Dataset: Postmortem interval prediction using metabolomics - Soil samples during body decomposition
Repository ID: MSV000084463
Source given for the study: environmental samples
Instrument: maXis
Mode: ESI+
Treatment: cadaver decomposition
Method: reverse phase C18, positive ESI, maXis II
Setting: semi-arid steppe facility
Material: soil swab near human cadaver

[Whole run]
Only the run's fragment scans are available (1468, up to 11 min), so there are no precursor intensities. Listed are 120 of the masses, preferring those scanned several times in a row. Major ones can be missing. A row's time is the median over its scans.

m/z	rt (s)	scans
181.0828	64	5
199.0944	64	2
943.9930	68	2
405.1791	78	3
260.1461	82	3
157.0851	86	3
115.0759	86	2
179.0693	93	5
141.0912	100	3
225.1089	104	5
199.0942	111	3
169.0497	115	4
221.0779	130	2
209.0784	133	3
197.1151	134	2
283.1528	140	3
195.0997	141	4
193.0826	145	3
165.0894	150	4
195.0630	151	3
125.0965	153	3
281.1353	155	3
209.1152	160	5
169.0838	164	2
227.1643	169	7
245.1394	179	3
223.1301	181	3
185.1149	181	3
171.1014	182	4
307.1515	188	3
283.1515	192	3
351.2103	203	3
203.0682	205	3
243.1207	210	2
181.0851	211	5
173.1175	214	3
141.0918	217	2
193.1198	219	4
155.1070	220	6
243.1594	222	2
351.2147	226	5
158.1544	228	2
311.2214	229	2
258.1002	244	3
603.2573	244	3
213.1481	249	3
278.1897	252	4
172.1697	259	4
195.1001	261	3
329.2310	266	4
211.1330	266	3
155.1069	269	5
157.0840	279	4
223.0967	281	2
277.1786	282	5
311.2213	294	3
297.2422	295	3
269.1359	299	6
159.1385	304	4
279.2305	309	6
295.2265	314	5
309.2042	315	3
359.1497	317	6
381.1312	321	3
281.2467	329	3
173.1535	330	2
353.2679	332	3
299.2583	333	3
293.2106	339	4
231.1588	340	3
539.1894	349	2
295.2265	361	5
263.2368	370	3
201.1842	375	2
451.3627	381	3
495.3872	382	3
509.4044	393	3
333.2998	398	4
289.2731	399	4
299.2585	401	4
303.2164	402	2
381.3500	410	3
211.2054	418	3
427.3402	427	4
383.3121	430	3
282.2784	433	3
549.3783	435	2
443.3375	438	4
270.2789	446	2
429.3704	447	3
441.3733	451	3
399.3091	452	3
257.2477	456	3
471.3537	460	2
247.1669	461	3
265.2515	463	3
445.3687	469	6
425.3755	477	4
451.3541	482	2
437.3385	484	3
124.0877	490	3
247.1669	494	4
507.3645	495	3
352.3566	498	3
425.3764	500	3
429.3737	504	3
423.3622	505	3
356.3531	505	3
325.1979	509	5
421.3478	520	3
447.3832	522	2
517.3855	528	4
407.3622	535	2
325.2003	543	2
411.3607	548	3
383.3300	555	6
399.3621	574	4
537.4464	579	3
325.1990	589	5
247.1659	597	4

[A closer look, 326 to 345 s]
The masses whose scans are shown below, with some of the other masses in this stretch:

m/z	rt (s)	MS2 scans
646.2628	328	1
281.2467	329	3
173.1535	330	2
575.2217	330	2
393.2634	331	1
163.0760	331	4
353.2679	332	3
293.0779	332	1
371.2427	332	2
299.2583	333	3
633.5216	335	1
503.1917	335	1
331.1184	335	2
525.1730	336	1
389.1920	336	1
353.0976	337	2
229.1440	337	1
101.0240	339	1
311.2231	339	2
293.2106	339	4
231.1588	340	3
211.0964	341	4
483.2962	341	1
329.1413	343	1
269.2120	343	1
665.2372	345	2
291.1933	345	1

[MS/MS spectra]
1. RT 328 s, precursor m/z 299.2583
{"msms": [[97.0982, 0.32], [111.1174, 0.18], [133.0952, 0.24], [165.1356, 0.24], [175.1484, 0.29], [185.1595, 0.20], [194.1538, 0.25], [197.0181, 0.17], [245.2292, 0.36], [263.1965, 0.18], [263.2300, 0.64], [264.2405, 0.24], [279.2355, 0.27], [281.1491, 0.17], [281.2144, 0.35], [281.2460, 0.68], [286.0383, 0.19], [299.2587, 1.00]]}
Tentative composition C18H35O3+. Much of the strong signal is not assigned to this ion.

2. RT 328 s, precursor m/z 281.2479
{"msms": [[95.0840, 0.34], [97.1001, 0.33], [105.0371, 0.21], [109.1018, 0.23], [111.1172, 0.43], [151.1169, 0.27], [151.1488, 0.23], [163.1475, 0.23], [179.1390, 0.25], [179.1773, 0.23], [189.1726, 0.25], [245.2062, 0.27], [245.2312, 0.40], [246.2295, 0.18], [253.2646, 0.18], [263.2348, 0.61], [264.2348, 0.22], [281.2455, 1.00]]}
Tentative composition C18H33O2+. Much of the strong signal is not assigned to this ion.

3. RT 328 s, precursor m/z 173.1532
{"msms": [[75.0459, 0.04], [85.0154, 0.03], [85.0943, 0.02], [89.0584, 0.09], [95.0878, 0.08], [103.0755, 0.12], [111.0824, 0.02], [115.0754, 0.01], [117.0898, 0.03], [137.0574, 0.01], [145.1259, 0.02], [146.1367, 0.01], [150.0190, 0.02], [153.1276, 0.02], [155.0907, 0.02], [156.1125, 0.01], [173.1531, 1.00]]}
Likely formula C10H20O2 ([M+H]+, ion C10H21O2+). Estimated probability 0.94.
Candidates for C10H20O2 [M+H]+, with the chance of each: Methyl nonanoate, CCCCCCCCC(=O)OC, p=0.39; Capric acid, CCCCCCCCCC(=O)O, p=0.29; methyl 5,6-dimethylheptanoate, COC(=O)CCCC(C)C(C)C, p=0.04; not listed, p=0.28
Peak formulas, by exact mass: m/z 173.1531 precursor; m/z 117.0898 C6H13O2+ loss of C4H8; m/z 115.0754 C6H11O2+ loss of C4H10; m/z 103.0755 C5H11O2+ loss of C5H10; m/z 75.0459 C3H7O2+ loss of C7H14

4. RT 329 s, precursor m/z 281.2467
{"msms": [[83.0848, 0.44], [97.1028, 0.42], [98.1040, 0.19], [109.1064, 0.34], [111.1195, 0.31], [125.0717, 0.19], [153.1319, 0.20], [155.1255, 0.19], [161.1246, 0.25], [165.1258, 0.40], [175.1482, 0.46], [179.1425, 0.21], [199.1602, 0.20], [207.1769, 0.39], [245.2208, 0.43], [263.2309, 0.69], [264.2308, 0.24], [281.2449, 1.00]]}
Tentative composition C18H33O2+. Much of the strong signal is not assigned to this ion.

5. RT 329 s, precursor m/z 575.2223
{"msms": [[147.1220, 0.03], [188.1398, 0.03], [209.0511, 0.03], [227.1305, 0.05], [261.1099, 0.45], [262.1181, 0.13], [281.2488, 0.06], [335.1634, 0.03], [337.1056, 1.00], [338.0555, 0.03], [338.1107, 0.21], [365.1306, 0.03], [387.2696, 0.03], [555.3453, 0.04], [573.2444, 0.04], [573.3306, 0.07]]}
Tentative composition C31H36NaO9+. Estimated probability 0.60.

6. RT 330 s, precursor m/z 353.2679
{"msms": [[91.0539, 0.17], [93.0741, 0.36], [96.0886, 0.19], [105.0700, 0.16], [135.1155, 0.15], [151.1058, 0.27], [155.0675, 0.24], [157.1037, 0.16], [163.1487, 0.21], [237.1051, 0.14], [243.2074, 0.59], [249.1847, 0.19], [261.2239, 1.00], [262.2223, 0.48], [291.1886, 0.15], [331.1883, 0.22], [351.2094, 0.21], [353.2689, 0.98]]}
Tentative composition C21H37O4+. Much of the strong signal is not assigned to this ion.

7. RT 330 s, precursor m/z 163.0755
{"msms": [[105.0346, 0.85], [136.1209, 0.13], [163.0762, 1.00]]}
Composition C10H11O2+; not identified further. A better scan would help confirm this. Estimated probability 0.98.
Candidates, with the chance of each: Allyl benzoate, C=CCOC(=O)c1ccccc1 as [M+H]+, p=0.34; Benzoylacetone, CC(=O)CC(=O)c1ccccc1 as [M+H]+, p=0.10; 3-hydroxypropyl benzoate, O=C(OCCCO)c1ccccc1 as [M+H-H2O]+, p=0.05; not listed, p=0.51
Peak formulas, by exact mass: m/z 163.0762 precursor; m/z 105.0346 C7H5O+ loss of C3H6O

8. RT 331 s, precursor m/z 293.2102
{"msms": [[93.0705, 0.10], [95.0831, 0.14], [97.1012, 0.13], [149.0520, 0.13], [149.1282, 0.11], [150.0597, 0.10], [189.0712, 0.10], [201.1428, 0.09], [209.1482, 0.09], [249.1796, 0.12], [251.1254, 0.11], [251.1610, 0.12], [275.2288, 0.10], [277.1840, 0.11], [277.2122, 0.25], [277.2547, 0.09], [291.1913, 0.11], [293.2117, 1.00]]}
Tentative composition C18H29O3+. A better scan would help confirm this.

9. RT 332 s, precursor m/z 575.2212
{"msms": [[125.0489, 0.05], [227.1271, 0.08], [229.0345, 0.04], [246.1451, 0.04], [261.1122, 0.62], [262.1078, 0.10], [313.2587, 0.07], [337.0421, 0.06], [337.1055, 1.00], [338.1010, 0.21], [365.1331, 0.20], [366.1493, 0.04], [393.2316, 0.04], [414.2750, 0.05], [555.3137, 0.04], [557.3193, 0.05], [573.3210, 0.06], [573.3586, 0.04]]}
Tentative composition C31H36NaO9+. Estimated probability 0.60.
Peak formulas, by exact mass: m/z 365.1331 C20H22NaO5+; m/z 229.0345 C9H9O7+

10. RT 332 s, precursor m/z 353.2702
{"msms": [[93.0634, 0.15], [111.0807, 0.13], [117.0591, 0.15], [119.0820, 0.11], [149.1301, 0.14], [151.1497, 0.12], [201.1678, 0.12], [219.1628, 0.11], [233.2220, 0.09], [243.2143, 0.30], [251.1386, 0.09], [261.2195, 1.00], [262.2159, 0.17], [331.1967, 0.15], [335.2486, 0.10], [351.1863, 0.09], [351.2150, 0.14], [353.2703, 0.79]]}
Tentative composition C21H37O4+.

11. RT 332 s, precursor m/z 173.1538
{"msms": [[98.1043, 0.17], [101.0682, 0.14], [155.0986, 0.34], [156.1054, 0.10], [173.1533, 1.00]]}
Tentative composition C10H21O2+. A better scan would help confirm this.

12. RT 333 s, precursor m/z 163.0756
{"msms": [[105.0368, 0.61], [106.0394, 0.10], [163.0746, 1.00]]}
Composition C10H11O2+; not identified further. A better scan would help confirm this.

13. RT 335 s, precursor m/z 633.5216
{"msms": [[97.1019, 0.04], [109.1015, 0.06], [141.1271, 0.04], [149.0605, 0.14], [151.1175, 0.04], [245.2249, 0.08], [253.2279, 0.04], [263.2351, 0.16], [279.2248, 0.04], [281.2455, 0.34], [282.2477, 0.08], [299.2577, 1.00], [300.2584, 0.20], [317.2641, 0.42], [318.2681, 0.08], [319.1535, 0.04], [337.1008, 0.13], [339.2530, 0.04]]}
Tentative composition C36H73O8+. A better scan would help confirm this. Estimated probability 0.73.
Peak formulas, by exact mass: m/z 339.2530 C20H35O4+; m/z 299.2577 C18H35O3+; m/z 281.2455 C18H33O2+; m/z 263.2351 C18H31O+; m/z 245.2249 C18H29+; m/z 149.0605 C9H9O2+; m/z 141.1271 C9H17O+; m/z 109.1015 C8H13+; m/z 97.1019 C7H13+

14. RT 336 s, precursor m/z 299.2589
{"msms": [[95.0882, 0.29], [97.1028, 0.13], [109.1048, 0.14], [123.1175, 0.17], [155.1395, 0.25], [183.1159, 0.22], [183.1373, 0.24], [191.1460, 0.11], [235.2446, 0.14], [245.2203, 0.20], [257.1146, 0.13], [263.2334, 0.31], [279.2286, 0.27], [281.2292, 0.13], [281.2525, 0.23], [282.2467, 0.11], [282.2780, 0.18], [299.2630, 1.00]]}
Losses from the precursor: CH2O2 + H2O to 235.2446. Fragments with one fitting formula: 123.1175 C9H15+, 97.1028 C7H13+.

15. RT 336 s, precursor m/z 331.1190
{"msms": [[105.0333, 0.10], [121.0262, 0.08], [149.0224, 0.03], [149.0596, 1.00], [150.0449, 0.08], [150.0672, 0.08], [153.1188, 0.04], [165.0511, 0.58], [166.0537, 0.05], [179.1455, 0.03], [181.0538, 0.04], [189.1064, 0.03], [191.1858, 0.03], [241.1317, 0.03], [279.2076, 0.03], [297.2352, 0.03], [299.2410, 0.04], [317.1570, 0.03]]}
Likely formula C18H18O6 ([M+H]+, ion C18H19O6+). A better scan would help confirm this. Estimated probability 0.92.
Candidates for C18H18O6 [M+H]+, with the chance of each: O=C(OCCOCCOC(=O)c1ccc(O)cc1)c1ccccc1 (in silico), p=0.07; O=C(OCCOCCOC(=O)c1ccccc1O)c1ccccc1 (in silico), p=0.04; not listed, p=0.89
Peak formulas, by exact mass: m/z 149.0596 C9H9O2+ loss of C9H10O4; m/z 105.0333 C7H5O+

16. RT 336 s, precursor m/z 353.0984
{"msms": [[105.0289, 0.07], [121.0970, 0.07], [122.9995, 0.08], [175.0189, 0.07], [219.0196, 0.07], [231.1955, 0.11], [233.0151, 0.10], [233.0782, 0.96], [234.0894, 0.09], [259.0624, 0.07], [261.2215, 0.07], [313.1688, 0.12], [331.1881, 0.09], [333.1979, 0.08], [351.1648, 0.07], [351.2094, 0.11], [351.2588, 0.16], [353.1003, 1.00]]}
Comes out with scan 15, and the two masses fit one molecule, C18H18O6, as [M+H]+ there and [M+Na]+ here. The ion is then C18H18NaO6+.
Candidates for C18H18O6 [M+Na]+, with the chance of each: 3-(2-hydroxybenzoyl)oxybutyl 2-hydroxybenzoate, CC(CCOC(=O)c1ccccc1O)OC(=O)c1ccccc1O, p=0.10; not listed, p=0.90
Peak formulas, by exact mass: m/z 353.1003 precursor; m/z 259.0624 C14H11O5+ loss of C4H7NaO

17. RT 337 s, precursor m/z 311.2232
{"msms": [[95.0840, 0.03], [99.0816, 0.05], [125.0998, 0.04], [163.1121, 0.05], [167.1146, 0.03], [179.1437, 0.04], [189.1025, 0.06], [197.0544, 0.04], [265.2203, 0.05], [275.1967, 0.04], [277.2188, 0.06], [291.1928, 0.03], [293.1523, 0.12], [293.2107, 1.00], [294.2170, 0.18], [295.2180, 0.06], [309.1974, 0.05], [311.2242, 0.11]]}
Likely formula C18H30O4 ([M+H]+, ion C18H31O4+). Estimated probability 0.81.
Peak formulas, by exact mass: m/z 311.2242 precursor; m/z 293.2107 C18H29O3+ loss of H2O; m/z 179.1437 C12H19O+ loss of C6H12O3; m/z 163.1121 C11H15O+ loss of C7H16O3; m/z 99.0816 C6H11O+

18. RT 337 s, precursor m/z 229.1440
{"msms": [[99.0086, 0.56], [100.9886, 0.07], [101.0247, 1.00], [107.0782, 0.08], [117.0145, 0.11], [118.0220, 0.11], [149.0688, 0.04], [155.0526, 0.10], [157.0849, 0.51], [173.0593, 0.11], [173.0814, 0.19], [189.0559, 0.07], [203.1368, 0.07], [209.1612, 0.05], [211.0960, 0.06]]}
Tentative composition C12H21O4+. Estimated probability 0.60.
Peak formulas, by exact mass: m/z 173.0814 C8H13O4+ loss of C4H8; m/z 157.0849 C8H13O3+ loss of C4H8O; m/z 101.0247 C4H5O3+ loss of C8H16O; m/z 100.9886 C3HO4+ loss of C9H20; m/z 99.0086 C4H3O3+ loss of C8H18O

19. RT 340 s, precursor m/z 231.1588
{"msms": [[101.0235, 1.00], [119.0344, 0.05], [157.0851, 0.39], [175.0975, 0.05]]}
Likely Dibutyl succinate, CCCCOC(=O)CCC(=O)OCCCC (C12H22O4, [M+H]+). Estimated probability 0.82. Class: Fatty Acyls.
Candidates for C12H22O4 [M+H]+, with the chance of each: Dibutyl succinate, CCCCOC(=O)CCC(=O)OCCCC, p=0.82; not listed, p=0.18
Peak formulas, by exact mass: m/z 175.0975 C8H15O4+ loss of C4H8; m/z 157.0851 C8H13O3+ loss of C4H10O; m/z 119.0344 C4H7O4+ loss of C8H16; m/z 101.0235 C4H5O3+ loss of C8H18O

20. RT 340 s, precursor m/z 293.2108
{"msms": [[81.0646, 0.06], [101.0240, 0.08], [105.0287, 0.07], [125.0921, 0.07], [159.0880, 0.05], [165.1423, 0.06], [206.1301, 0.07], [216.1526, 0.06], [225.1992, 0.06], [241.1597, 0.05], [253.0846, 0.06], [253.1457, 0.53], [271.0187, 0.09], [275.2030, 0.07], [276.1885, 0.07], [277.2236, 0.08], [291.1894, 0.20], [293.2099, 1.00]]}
Appears at about the same time as scan 17, and the two masses fit one molecule, C18H30O4, as [M+H]+ there and [M+H-H2O]+ here. The ion is then C18H29O3+.

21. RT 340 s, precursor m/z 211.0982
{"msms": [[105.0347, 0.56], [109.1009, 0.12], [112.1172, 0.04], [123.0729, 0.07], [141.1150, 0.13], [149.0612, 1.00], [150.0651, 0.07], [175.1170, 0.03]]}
Likely 2-(2-Hydroxyethoxy)ethyl benzoate, O=C(OCCOCCO)c1ccccc1 (C11H14O4, [M+H]+). Estimated probability 0.74. Class: Benzene and substituted derivatives.
Candidates for C11H14O4 [M+H]+, with the chance of each: 2-(2-Hydroxyethoxy)ethyl benzoate, O=C(OCCOCCO)c1ccccc1, p=0.74; not listed, p=0.26
Peak formulas, by exact mass: m/z 149.0612 C9H9O2+ loss of C2H6O2; m/z 109.1009 C8H13+ loss of C3H2O4; m/z 105.0347 C7H5O+ benzoyl

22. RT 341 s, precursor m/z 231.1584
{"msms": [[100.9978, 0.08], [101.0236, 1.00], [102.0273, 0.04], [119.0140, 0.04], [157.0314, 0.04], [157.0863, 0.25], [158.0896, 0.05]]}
Likely Dibutyl succinate, CCCCOC(=O)CCC(=O)OCCCC (C12H22O4, [M+H]+). Estimated probability 0.81. Class: Fatty Acyls.
Candidates for C12H22O4 [M+H]+, with the chance of each: Dibutyl succinate, CCCCOC(=O)CCC(=O)OCCCC, p=0.81; not listed, p=0.19
Peak formulas, by exact mass: m/z 157.0863 C8H13O3+ loss of C4H10O; m/z 101.0236 C4H5O3+ loss of C8H18O

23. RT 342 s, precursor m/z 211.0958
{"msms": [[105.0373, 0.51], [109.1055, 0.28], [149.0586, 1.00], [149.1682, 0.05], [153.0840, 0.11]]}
Likely 2-(2-Hydroxyethoxy)ethyl benzoate, O=C(OCCOCCO)c1ccccc1 (C11H14O4, [M+H]+). A better scan would help confirm this. Estimated probability 0.71.
Candidates for C11H14O4 [M+H]+, with the chance of each: 2-(2-Hydroxyethoxy)ethyl benzoate, O=C(OCCOCCO)c1ccccc1, p=0.71; not listed, p=0.29
Peak formulas, by exact mass: m/z 149.0586 C9H9O2+ loss of C2H6O2

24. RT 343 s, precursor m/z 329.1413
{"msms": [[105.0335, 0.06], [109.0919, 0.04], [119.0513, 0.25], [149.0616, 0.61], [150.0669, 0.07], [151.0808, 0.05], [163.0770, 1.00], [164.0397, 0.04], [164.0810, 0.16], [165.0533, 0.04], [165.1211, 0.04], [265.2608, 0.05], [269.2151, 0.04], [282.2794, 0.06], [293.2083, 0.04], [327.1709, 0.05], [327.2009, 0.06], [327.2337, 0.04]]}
Tentative composition C19H21O5+. A better scan would help confirm this. Much of the strong signal is not assigned to this ion.

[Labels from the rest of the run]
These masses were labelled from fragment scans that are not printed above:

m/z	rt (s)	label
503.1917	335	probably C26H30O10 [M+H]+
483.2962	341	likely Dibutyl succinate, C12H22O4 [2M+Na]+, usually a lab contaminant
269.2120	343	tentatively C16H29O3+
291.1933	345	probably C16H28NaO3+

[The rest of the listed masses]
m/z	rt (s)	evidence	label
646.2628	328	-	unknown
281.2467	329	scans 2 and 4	tentatively C18H33O2+ (the spectrum may be mixed)
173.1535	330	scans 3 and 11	probably C10H20O2 [M+H]+
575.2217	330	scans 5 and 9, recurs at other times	tentatively C31H36NaO9+ (perhaps background, or a peak's tail)
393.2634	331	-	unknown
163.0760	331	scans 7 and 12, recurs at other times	probably C10H11O2+ (perhaps background, or a peak's tail)
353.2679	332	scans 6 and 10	tentatively C21H37O4+ (the spectrum may be mixed)
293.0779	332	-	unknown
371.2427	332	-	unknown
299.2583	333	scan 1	tentatively C18H35O3+ (the spectrum may be mixed)
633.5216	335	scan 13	tentatively C36H73O8+
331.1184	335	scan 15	probably C18H18O6 [M+H]+
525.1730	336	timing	probably [M+Na]+ of the molecule that gives 503.1917 (C26H30O10)
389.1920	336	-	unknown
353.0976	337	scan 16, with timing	probably [M+Na]+ of the molecule that gives 331.1184 (C18H18O6)
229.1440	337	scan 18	tentatively C12H21O4+
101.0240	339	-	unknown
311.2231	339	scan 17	probably C18H30O4 [M+H]+
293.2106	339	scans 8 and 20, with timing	probably [M+H-H2O]+ of the molecule that gives 311.2231 (C18H30O4)
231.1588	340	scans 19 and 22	likely Dibutyl succinate, C12H22O4 [M+H]+, usually a lab contaminant
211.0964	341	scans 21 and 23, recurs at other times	likely 2-(2-Hydroxyethoxy)ethyl benzoate, C11H14O4 [M+H]+, usually a lab contaminant (perhaps background, or a peak's tail)
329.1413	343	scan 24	tentatively C19H21O5+ (the spectrum may be mixed)
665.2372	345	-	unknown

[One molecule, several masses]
- At 335 s, 2 masses probably come from one molecule, C26H30O10: 503.1917 [M+H]+ and 525.1730 [M+Na]+.
- At 335 s, 2 masses probably come from one molecule, C18H18O6: 331.1184 [M+H]+ and 353.0976 [M+Na]+.
- At 339 s, 2 masses probably come from one molecule, C18H30O4: 311.2231 [M+H]+ and 293.2106 [M+H-H2O]+.